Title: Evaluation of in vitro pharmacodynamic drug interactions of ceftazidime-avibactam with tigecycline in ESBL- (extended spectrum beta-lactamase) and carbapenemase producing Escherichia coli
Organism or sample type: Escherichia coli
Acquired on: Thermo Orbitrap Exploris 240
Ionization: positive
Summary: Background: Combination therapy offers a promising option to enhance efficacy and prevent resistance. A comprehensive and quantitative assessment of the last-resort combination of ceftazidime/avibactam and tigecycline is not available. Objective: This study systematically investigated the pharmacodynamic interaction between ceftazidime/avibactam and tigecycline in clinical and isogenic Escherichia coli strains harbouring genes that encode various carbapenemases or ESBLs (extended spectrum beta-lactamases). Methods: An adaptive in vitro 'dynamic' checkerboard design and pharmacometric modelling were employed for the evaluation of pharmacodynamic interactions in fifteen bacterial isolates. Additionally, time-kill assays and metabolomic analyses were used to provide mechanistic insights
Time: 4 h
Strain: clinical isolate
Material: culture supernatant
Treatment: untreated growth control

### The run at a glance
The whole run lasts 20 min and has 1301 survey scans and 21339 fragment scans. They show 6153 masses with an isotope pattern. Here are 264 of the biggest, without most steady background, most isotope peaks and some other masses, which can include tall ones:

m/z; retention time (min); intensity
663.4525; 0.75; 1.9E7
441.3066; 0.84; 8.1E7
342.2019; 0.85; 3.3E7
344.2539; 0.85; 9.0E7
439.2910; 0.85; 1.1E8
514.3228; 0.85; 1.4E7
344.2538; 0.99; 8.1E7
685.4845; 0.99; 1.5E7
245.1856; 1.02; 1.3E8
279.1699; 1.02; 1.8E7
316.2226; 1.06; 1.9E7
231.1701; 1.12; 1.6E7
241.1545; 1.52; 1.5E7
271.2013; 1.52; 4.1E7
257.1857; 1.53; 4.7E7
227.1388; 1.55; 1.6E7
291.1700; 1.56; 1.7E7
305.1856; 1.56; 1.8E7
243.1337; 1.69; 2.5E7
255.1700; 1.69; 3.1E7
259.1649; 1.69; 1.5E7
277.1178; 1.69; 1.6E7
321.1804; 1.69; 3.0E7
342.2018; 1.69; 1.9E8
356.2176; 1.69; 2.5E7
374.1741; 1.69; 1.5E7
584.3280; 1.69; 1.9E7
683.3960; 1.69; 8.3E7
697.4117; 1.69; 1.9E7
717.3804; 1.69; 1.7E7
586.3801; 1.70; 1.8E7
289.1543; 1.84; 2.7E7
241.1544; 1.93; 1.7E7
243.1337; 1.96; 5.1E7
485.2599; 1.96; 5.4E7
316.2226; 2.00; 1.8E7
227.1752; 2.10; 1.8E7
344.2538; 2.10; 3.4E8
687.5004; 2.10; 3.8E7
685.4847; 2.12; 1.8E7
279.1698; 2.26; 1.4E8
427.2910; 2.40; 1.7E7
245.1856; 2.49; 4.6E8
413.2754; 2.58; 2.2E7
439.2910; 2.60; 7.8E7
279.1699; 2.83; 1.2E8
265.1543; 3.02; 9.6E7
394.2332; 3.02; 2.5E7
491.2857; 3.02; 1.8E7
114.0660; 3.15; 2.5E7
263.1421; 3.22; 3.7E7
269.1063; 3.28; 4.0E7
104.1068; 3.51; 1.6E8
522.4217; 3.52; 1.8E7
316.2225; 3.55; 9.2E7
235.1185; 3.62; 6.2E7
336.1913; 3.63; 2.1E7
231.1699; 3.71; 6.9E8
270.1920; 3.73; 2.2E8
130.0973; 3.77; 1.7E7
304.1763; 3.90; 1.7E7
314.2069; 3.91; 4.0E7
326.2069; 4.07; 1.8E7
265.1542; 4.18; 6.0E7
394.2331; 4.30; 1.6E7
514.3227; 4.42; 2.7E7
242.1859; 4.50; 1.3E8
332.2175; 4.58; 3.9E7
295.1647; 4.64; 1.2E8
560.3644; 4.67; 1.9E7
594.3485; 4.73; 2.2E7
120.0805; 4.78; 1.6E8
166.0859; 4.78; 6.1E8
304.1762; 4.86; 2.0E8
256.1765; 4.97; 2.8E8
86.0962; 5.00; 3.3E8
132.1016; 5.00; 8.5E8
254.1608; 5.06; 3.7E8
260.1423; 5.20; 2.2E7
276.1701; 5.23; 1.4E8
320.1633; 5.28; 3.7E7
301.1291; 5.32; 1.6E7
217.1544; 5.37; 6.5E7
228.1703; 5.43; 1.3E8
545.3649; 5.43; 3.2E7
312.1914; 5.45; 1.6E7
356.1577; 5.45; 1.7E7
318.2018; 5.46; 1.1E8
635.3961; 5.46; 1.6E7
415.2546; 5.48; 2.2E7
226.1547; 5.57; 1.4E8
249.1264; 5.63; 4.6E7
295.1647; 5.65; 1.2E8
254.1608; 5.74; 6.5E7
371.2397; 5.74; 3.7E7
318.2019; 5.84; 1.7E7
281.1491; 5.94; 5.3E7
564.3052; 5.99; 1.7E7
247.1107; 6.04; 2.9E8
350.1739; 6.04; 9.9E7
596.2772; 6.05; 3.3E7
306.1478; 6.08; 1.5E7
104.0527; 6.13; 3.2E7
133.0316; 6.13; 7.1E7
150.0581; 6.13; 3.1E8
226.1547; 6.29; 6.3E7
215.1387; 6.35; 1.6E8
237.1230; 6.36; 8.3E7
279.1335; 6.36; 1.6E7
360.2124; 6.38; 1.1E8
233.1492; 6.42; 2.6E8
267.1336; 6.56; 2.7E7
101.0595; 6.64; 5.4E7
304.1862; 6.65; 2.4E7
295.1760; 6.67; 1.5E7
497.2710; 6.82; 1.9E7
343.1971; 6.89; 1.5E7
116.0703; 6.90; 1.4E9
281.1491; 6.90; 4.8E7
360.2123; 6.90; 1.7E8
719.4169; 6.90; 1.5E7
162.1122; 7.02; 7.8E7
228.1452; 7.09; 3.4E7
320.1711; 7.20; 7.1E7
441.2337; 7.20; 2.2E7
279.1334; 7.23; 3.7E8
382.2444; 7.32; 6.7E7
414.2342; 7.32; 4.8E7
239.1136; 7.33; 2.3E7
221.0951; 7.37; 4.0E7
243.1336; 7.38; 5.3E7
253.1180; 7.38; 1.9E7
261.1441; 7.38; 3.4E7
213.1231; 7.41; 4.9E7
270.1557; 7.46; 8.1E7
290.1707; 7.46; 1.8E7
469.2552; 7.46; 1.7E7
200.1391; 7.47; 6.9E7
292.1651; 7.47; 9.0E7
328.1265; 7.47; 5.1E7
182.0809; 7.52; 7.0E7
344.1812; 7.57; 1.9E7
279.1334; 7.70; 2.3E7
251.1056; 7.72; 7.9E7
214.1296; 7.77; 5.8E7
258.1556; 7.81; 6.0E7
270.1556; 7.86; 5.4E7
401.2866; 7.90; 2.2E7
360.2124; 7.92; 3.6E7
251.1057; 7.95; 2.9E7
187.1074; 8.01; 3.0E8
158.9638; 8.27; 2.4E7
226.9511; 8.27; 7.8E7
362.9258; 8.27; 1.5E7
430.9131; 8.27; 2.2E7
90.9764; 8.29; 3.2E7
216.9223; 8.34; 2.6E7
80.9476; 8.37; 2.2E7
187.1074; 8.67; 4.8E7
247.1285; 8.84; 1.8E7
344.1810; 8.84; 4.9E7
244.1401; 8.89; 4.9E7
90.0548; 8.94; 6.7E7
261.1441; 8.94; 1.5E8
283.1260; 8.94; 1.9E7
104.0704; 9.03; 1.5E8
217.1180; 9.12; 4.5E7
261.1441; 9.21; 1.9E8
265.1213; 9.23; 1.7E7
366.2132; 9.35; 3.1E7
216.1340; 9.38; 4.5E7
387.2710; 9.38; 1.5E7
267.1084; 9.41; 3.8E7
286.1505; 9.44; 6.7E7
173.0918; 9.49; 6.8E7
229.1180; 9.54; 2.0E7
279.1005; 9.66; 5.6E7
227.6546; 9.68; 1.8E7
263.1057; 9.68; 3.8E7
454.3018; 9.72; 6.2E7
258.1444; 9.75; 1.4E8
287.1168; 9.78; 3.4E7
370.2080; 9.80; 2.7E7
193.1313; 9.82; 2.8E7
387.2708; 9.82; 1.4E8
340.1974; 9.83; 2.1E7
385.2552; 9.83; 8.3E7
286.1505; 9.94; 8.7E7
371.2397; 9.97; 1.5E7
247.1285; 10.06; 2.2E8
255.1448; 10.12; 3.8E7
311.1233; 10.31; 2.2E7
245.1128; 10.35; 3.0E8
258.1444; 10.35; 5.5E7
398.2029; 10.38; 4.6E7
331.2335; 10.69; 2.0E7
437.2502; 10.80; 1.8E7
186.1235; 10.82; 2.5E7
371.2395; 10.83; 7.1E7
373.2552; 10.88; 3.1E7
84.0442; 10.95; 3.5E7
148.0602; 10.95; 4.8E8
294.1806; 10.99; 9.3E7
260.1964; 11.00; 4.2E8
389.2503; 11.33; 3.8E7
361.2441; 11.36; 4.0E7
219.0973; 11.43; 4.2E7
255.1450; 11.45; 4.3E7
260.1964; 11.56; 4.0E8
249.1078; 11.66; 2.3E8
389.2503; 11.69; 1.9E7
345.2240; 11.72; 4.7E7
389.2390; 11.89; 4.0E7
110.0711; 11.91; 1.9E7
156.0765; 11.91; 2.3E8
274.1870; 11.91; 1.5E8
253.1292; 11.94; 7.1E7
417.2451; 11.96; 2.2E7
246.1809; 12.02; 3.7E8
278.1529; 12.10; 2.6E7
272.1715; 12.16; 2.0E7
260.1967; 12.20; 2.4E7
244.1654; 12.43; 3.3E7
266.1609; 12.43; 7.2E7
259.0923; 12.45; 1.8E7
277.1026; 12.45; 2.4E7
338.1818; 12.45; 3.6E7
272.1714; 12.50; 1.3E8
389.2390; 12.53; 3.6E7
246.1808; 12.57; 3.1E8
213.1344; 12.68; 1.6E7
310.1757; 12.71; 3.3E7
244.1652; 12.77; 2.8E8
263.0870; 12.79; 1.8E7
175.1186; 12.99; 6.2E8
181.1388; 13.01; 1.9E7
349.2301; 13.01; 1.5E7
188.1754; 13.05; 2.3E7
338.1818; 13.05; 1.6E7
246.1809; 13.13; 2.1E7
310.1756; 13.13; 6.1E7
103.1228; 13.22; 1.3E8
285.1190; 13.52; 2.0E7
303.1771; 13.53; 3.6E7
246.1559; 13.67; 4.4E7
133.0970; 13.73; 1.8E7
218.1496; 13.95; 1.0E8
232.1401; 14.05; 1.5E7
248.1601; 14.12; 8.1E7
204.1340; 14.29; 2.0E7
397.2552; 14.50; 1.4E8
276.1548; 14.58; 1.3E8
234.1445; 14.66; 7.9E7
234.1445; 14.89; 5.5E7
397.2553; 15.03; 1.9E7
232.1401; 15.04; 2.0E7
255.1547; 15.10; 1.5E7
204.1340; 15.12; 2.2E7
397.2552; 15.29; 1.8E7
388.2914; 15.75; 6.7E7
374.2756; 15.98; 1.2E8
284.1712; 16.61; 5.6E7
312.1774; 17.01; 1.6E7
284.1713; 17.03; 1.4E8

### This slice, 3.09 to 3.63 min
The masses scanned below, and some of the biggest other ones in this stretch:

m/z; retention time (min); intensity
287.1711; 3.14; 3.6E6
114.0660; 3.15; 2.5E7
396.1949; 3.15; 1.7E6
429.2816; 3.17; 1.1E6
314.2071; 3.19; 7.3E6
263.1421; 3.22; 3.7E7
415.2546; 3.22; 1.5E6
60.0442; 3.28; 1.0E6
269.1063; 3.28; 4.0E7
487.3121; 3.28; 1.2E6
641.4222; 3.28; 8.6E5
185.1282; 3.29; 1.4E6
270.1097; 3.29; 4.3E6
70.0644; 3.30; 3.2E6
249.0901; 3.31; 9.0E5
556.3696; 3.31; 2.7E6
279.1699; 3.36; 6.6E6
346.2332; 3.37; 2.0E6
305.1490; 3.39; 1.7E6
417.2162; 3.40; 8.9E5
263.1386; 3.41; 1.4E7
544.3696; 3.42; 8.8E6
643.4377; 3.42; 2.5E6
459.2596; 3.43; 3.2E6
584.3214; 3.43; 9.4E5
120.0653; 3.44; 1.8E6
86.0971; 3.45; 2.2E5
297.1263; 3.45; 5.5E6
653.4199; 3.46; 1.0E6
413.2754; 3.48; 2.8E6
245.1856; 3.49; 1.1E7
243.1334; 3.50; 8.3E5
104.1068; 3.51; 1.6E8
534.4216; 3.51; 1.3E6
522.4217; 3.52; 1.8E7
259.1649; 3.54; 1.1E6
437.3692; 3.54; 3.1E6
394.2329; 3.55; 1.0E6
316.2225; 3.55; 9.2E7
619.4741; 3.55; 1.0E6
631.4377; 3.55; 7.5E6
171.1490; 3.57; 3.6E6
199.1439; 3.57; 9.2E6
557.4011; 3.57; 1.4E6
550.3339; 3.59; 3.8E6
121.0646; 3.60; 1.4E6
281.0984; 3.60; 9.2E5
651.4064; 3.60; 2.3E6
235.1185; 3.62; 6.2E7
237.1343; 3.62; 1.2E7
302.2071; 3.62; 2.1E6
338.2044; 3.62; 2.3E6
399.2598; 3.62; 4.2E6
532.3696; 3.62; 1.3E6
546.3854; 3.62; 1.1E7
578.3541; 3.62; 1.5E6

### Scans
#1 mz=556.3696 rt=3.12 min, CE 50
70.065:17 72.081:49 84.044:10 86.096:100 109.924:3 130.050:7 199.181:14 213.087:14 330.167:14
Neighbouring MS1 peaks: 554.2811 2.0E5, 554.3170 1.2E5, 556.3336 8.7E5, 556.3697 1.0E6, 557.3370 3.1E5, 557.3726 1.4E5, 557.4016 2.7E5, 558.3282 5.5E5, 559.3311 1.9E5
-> Ion formula probably C27H50N5O7+.
Peaks: 330.167 = C16H26O7+• | 213.087 = C9H13N2O4+ | 199.181 = C11H23N2O+ | 130.050 = C5H8NO3+ | 86.096 = C5H12N+ | 84.044 = C4H6NO+ | 72.081 = C4H10N+ | 70.065 = C4H8N+

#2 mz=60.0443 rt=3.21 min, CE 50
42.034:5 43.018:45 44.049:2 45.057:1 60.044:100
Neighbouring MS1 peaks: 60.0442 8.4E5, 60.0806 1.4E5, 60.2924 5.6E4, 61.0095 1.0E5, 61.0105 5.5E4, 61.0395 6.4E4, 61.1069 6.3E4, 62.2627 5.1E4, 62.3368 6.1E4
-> The ion is C2H6NO+. Likely class: Carboximidic acids and derivatives. Possibly formed in the source.
Peaks: 60.044 = C2H6NO+ (precursor) | 43.018 = C2H3O+ (NH3 lost) | 42.034 = C2H4N+ (H2O lost)

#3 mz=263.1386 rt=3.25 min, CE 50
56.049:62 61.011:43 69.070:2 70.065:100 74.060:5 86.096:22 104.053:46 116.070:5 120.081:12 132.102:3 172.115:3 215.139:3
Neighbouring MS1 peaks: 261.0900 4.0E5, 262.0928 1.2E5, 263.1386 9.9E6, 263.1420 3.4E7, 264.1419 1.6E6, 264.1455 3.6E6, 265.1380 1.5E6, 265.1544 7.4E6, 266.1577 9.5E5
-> Ion formula probably C14H19N2O3+. Possibly formed in the source. The spectrum may be mixed.
Peaks: 120.081 = C8H10N+ (C6H9NO3 lost) | 116.070 = C5H10NO2+ (C9H9NO lost) | 86.096 = C5H12N+ (C9H7NO3 lost) | 74.060 = C3H8NO+ (C11H11NO2 lost) | 70.065 = C4H8N+ (C10H11NO3 lost) | 56.049 = C3H6N+

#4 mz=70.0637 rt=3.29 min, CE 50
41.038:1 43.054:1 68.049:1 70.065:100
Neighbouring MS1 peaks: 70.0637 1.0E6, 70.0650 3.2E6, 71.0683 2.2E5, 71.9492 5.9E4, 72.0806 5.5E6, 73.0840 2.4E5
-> Ion formula probably C4H8N+.
Peaks: 70.065 = C4H8N+ (precursor) | 43.054 = C3H7+ (HCN lost) | 41.038 = C3H5+ (CH3N lost)

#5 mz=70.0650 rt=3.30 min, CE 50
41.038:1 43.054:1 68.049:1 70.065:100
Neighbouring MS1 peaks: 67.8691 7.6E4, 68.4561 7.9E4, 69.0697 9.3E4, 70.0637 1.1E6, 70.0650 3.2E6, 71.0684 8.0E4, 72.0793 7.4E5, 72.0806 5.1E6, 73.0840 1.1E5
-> The ion is C4H8N+. Possibly formed in the source.
Peaks: 70.065 = C4H8N+ (precursor) | 43.054 = C3H7+ (HCN lost) | 41.038 = C3H5+ (CH3N lost)

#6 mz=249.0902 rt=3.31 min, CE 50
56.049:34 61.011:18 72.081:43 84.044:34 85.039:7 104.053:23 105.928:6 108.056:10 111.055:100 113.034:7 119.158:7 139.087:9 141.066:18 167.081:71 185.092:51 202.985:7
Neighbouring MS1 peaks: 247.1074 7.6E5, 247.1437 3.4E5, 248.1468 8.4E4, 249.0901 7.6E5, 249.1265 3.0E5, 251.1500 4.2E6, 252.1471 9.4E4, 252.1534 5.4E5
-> Ion formula probably C9H17N2O4S+.
Peaks: 185.092 = C8H13N2O3+ (CH4OS lost) | 167.081 = C8H11N2O2+ | 141.066 = C6H9N2O2+ (C3H8O2S lost) | 139.087 = C7H11N2O+ (C2H6O3S lost) | 113.034 = C4H5N2O2+ (C5H12O2S lost) | 111.055 = C5H7N2O+ (C4H10O3S lost) | 104.053 = C4H10NS+ (C5H7NO4 lost) | 85.039 = C3H5N2O+ (C6H12O3S lost) | 84.044 = C4H6NO+ (C5H11NO3S lost) | 72.081 = C4H10N+ (C5H7NO4S lost) | 61.011 = C2H5S+ (C7H12N2O4 lost) | 56.049 = C3H6N+ (C6H11NO4S lost)

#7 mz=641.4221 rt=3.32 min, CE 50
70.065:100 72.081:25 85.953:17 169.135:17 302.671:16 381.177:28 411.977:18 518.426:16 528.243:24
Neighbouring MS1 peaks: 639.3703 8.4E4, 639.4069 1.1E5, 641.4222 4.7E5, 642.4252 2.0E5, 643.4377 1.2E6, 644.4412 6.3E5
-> Small ions: 72.081 C4H10N+, 70.065 C4H8N+. Often a marker: 70.065 (proline immonium); isomers are possible. Formula: undetermined. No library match.

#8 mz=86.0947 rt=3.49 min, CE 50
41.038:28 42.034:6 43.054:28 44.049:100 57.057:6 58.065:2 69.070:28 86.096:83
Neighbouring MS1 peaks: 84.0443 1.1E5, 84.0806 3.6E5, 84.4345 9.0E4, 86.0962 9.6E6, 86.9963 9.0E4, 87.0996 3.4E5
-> Likely formula C5H11N ([M+H]+, ion C5H12N+).
Peaks: 86.096 = C5H12N+ (precursor) | 69.070 = C5H9+ (NH3 lost) | 44.049 = C2H6N+ (C3H6 lost) | 43.054 = C3H7+ (C2H5N lost) | 42.034 = C2H4N+ (C3H8 lost) | 41.038 = C3H5+ (C2H7N lost)
Ranked candidates for C5H11N [M+H]+: Piperidine, C1CCNCC1, p=0.11 | other, p=0.89

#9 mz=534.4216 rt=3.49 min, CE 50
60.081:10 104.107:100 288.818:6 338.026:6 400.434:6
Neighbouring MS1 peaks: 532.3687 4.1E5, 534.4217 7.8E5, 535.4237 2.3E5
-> Small ions: 104.107 C5H14NO+, 60.081 C3H10N+. Often a marker: 104.107 (choline); isomers are possible. Formula: undetermined. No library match.

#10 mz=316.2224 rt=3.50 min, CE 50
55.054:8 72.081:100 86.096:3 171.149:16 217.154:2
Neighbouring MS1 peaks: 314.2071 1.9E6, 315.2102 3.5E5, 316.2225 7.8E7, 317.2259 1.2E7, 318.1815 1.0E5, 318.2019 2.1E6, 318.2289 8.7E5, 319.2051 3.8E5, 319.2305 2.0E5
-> Likely CC(C)C(N)C(=O)NC(C(=O)NC(C(=O)O)C(C)C)C(C)C or a close isomer (C15H29N3O4, [M+H]+). Likely class: Polypeptides.
Peaks: 171.149 = C9H19N2O+ (C6H11NO3 lost) | 72.081 = C4H10N+ | 55.054 = C4H7+

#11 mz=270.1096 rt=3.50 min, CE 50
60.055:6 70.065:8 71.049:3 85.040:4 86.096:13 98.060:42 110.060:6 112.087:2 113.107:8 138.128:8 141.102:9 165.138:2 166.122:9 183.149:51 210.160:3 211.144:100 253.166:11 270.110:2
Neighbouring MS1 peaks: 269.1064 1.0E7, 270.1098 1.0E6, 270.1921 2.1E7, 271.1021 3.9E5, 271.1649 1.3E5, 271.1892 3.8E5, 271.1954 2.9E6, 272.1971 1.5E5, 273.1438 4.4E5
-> The ion is C11H17N4O2S+. The selected precursor is its M+1 isotope peak. The spectrum may be mixed.

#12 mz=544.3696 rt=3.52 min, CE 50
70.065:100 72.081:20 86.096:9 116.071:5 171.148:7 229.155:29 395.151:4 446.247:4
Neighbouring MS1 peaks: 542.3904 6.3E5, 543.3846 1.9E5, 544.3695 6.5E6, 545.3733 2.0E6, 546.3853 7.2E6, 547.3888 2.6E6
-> Small ions: 86.096 C5H12N+, 72.081 C4H10N+, 70.065 C4H8N+. Often a marker: 70.065 (proline immonium); isomers are possible. Formula: undetermined. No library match.

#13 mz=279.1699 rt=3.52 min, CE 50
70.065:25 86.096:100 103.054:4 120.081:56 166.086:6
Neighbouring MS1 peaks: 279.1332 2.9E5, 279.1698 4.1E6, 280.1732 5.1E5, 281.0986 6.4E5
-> Tentatively H-Leu-Phe-OH, CC(C)CC(N)C(=O)NC(Cc1ccccc1)C(=O)O or a related isomer (C15H22N2O3, [M+H]+). Likely class: Carboxylic acids and derivatives.
Peaks: 166.086 = C9H12NO2+ (C6H11NO lost) | 120.081 = C8H10N+ (C7H13NO3 lost) | 86.096 = C5H12N+ (C10H11NO3 lost) | 70.065 = C4H8N+

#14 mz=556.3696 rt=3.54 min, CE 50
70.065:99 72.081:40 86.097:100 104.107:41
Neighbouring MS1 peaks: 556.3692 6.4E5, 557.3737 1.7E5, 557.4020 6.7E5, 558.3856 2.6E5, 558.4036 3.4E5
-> Ion formula probably C27H50N5O7+. This scan alone may not settle the call.
Peaks: 104.107 = C5H14NO+ | 86.097 = C5H12N+ | 72.081 = C4H10N+ | 70.065 = C4H8N+

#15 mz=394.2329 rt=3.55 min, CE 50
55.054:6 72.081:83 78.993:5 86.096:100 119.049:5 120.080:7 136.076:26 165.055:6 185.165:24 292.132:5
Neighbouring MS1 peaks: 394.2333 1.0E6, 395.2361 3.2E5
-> Tentatively Leu-Val-Tyr, CC(C)CC(N)C(=O)NC(C(=O)NC(Cc1ccc(O)cc1)C(=O)O)C(C)C or a related isomer (C20H31N3O5, [M+H]+). Likely class: Polypeptides.
Peaks: 185.165 = C10H21N2O+ | 165.055 = C9H9O3+ | 136.076 = C8H10NO+ | 120.080 = C8H10N+ | 119.049 = C8H7O+ | 86.096 = C5H12N+ | 72.081 = C4H10N+ | 55.054 = C4H7+
Ranked candidates for C20H31N3O5 [M+H]+: Leu-Val-Tyr, CC(C)CC(N)C(=O)NC(C(=O)NC(Cc1ccc(O)cc1)C(=O)O)C(C)C, p=0.41 | Ile-Val-Tyr, CCC(C)C(N)C(=O)NC(C(=O)NC(Cc1ccc(O)cc1)C(=O)O)C(C)C, p=0.12 | other, p=0.47

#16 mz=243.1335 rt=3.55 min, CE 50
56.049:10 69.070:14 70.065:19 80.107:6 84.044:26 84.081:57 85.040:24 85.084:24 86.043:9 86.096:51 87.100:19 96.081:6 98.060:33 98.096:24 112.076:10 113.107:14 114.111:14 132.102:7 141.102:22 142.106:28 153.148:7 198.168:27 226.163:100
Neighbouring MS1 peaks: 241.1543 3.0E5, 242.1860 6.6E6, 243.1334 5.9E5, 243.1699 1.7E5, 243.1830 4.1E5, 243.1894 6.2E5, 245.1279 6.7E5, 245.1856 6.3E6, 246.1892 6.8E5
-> Likely formula C11H18N2O4 ([M+H]+, ion C11H19N2O4+). Likely class: Carboxylic acids and derivatives. The spectrum may be mixed.
Peaks: 141.102 = C7H13N2O+ (C4H6O3 lost) | 132.102 = C6H14NO2+ (C5H5NO2 lost) | 113.107 = C6H13N2+ (C5H6O4 lost) | 112.076 = C6H10NO+ (C5H9NO3 lost) | 98.096 = C6H12N+ (C5H7NO4 lost) | 98.060 = C5H8NO+ (C6H11NO3 lost) | 96.081 = C6H10N+ (C5H9NO4 lost) | 86.096 = C5H12N+ (C6H7NO4 lost) | 85.040 = C3H5N2O+ (C8H14O3 lost) | 84.081 = C5H10N+ (C6H9NO4 lost) | 84.044 = C4H6NO+ (C7H13NO3 lost) | 70.065 = C4H8N+ (C7H11NO4 lost) | 69.070 = C5H9+ (C6H10N2O4 lost) | 56.049 = C3H6N+ (C8H13NO4 lost)

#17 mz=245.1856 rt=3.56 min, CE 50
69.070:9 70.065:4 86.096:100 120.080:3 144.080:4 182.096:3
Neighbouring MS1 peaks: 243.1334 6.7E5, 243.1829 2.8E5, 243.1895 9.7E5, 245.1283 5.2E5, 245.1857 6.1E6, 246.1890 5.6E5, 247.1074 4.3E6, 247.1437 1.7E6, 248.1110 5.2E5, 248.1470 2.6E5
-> Tentatively H-Leu-Ile-OH, CCC(C)C(NC(=O)C(N)CC(C)C)C(=O)O or a related isomer (C12H24N2O3, [M+H]+). Likely class: Carboxylic acids and derivatives.
Peaks: 86.096 = C5H12N+ (C7H13NO3 lost) | 69.070 = C5H9+ (C7H16N2O3 lost)

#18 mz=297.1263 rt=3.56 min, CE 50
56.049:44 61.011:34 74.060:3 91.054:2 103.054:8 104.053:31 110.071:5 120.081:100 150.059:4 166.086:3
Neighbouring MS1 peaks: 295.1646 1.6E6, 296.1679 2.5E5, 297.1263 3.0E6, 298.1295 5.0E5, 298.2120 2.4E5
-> Likely H-Phe-Met-OH, CSCCC(NC(=O)C(N)Cc1ccccc1)C(=O)O or a close isomer (C14H20N2O3S, [M+H]+). Likely class: Carboxylic acids and derivatives.
Peaks: 150.059 = C5H12NO2S+ (C9H9NO lost) | 120.081 = C8H10N+ (C6H11NO3S lost) | 104.053 = C4H10NS+ (C10H11NO3 lost) | 103.054 = C8H7+ (C6H14N2O3S lost) | 61.011 = C2H5S+ | 56.049 = C3H6N+

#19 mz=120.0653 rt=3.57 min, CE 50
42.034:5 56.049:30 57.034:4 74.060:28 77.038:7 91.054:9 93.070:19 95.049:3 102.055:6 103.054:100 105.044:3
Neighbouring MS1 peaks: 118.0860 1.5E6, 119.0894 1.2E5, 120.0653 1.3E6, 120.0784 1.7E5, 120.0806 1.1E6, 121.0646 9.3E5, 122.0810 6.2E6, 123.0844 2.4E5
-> The ion is C4H10NO3+.

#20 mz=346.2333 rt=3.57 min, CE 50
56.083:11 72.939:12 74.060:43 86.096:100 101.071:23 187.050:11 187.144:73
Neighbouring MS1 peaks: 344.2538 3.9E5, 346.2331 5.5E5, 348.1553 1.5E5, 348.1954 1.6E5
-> Tentatively Thr-Leu-Ile, CCC(C)C(NC(=O)C(CC(C)C)NC(=O)C(N)C(C)O)C(=O)O or a related isomer (C16H31N3O5, [M+H]+). Likely class: Polypeptides.
Peaks: 187.144 = C9H19N2O2+ (C7H13NO3 lost) | 101.071 = C4H9N2O+ | 86.096 = C5H12N+ | 74.060 = C3H8NO+

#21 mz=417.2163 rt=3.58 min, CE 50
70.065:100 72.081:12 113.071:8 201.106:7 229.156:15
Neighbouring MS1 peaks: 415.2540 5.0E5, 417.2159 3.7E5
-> Likely formula C18H32N4O5S ([M+H]+, ion C18H33N4O5S+). Likely class: Polypeptides. This scan alone may not settle the call.
Peaks: 201.106 = C9H17N2OS+ | 113.071 = C5H9N2O+ | 72.081 = C4H10N+ | 70.065 = C4H8N+

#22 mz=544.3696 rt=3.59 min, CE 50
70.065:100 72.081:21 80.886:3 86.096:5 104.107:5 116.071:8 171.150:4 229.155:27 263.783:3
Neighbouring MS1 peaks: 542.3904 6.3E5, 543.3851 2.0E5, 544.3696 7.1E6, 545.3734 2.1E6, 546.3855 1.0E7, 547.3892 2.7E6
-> Small ions: 116.071 C5H10NO2+, 72.081 C4H10N+, 70.065 C4H8N+. Often a marker: 70.065 (proline immonium); isomers are possible. Formula: undetermined. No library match.

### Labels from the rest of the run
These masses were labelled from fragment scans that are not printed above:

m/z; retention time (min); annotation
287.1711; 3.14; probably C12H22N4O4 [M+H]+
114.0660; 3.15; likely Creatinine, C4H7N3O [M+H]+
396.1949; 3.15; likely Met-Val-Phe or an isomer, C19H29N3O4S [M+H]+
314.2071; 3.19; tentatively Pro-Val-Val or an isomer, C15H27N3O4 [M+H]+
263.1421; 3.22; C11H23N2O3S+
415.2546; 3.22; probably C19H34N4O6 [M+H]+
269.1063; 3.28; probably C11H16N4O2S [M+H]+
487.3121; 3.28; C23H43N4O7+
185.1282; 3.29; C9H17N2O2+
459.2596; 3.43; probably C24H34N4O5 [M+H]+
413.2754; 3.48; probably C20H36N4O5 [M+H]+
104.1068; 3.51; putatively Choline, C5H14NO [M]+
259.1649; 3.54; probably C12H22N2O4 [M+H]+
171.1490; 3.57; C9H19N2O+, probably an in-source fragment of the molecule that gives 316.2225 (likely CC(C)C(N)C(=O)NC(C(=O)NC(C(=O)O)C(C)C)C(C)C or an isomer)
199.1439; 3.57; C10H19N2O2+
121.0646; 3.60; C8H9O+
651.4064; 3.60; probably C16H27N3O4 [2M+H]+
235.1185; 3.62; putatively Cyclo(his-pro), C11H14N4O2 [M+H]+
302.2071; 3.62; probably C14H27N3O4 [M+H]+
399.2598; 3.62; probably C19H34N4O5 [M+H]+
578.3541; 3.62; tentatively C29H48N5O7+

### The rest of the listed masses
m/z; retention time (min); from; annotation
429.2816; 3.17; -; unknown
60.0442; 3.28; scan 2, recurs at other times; C2H6NO+ (perhaps background, or a peak's tail)
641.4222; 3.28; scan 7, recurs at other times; unknown (perhaps background, or a peak's tail)
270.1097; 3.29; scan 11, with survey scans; probably an isotope peak of 269.1063
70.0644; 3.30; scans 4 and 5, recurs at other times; tentatively C4H8N+ (perhaps background, or a peak's tail)
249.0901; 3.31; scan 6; tentatively C9H17N2O4S+
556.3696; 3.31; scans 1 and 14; tentatively C27H50N5O7+
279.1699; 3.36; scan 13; tentatively H-Leu-Phe-OH or an isomer, C15H22N2O3 [M+H]+
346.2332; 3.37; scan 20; tentatively Thr-Leu-Ile or an isomer, C16H31N3O5 [M+H]+
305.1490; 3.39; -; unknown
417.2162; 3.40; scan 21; probably C18H32N4O5S [M+H]+
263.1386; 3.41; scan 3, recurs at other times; tentatively C14H19N2O3+ (the spectrum may be mixed) (perhaps background, or a peak's tail)
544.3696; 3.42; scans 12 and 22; unknown
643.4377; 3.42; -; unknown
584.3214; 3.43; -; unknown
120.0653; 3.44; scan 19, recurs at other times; probably C4H10NO3+ (perhaps background, or a peak's tail)
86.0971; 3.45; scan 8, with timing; C5H12N+, probably an in-source fragment of the molecule that gives 346.2332 (tentatively Thr-Leu-Ile or an isomer)
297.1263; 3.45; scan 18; likely H-Phe-Met-OH or an isomer, C14H20N2O3S [M+H]+
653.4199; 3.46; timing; probably [2M+Na]+ of the molecule that gives 316.2225 (likely CC(C)C(N)C(=O)NC(C(=O)NC(C(=O)O)C(C)C)C(C)C or an isomer)
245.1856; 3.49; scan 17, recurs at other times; tentatively H-Leu-Ile-OH or an isomer, C12H24N2O3 [M+H]+ (perhaps background, or a peak's tail)
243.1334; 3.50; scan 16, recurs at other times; probably C11H18N2O4 [M+H]+ (the spectrum may be mixed) (perhaps background, or a peak's tail)
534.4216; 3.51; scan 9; unknown
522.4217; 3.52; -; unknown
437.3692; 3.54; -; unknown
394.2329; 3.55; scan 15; tentatively Leu-Val-Tyr or an isomer, C20H31N3O5 [M+H]+
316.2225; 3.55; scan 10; likely CC(C)C(N)C(=O)NC(C(=O)NC(C(=O)O)C(C)C)C(C)C or an isomer, C15H29N3O4 [M+H]+
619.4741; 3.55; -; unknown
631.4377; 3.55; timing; probably [2M+H]+ of the molecule that gives 316.2225 (likely CC(C)C(N)C(=O)NC(C(=O)NC(C(=O)O)C(C)C)C(C)C or an isomer)
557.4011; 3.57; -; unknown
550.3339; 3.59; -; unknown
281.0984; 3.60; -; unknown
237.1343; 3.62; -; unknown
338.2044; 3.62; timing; probably [M+Na]+ of the molecule that gives 316.2225 (likely CC(C)C(N)C(=O)NC(C(=O)NC(C(=O)O)C(C)C)C(C)C or an isomer)
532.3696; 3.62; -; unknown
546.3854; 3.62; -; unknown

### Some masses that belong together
- At 3.37 min, 2 masses probably come from one molecule, tentatively Thr-Leu-Ile or an isomer (C16H31N3O5): 346.2332 [M+H]+ and 86.0971 fragment.
- At 3.55 min, 5 masses probably come from one molecule, likely CC(C)C(N)C(=O)NC(C(=O)NC(C(=O)O)C(C)C)C(C)C or an isomer (C15H29N3O4): 316.2225 [M+H]+, 338.2044 [M+Na]+, 631.4377 [2M+H]+, 653.4199 [2M+Na]+ and 171.1490 fragment.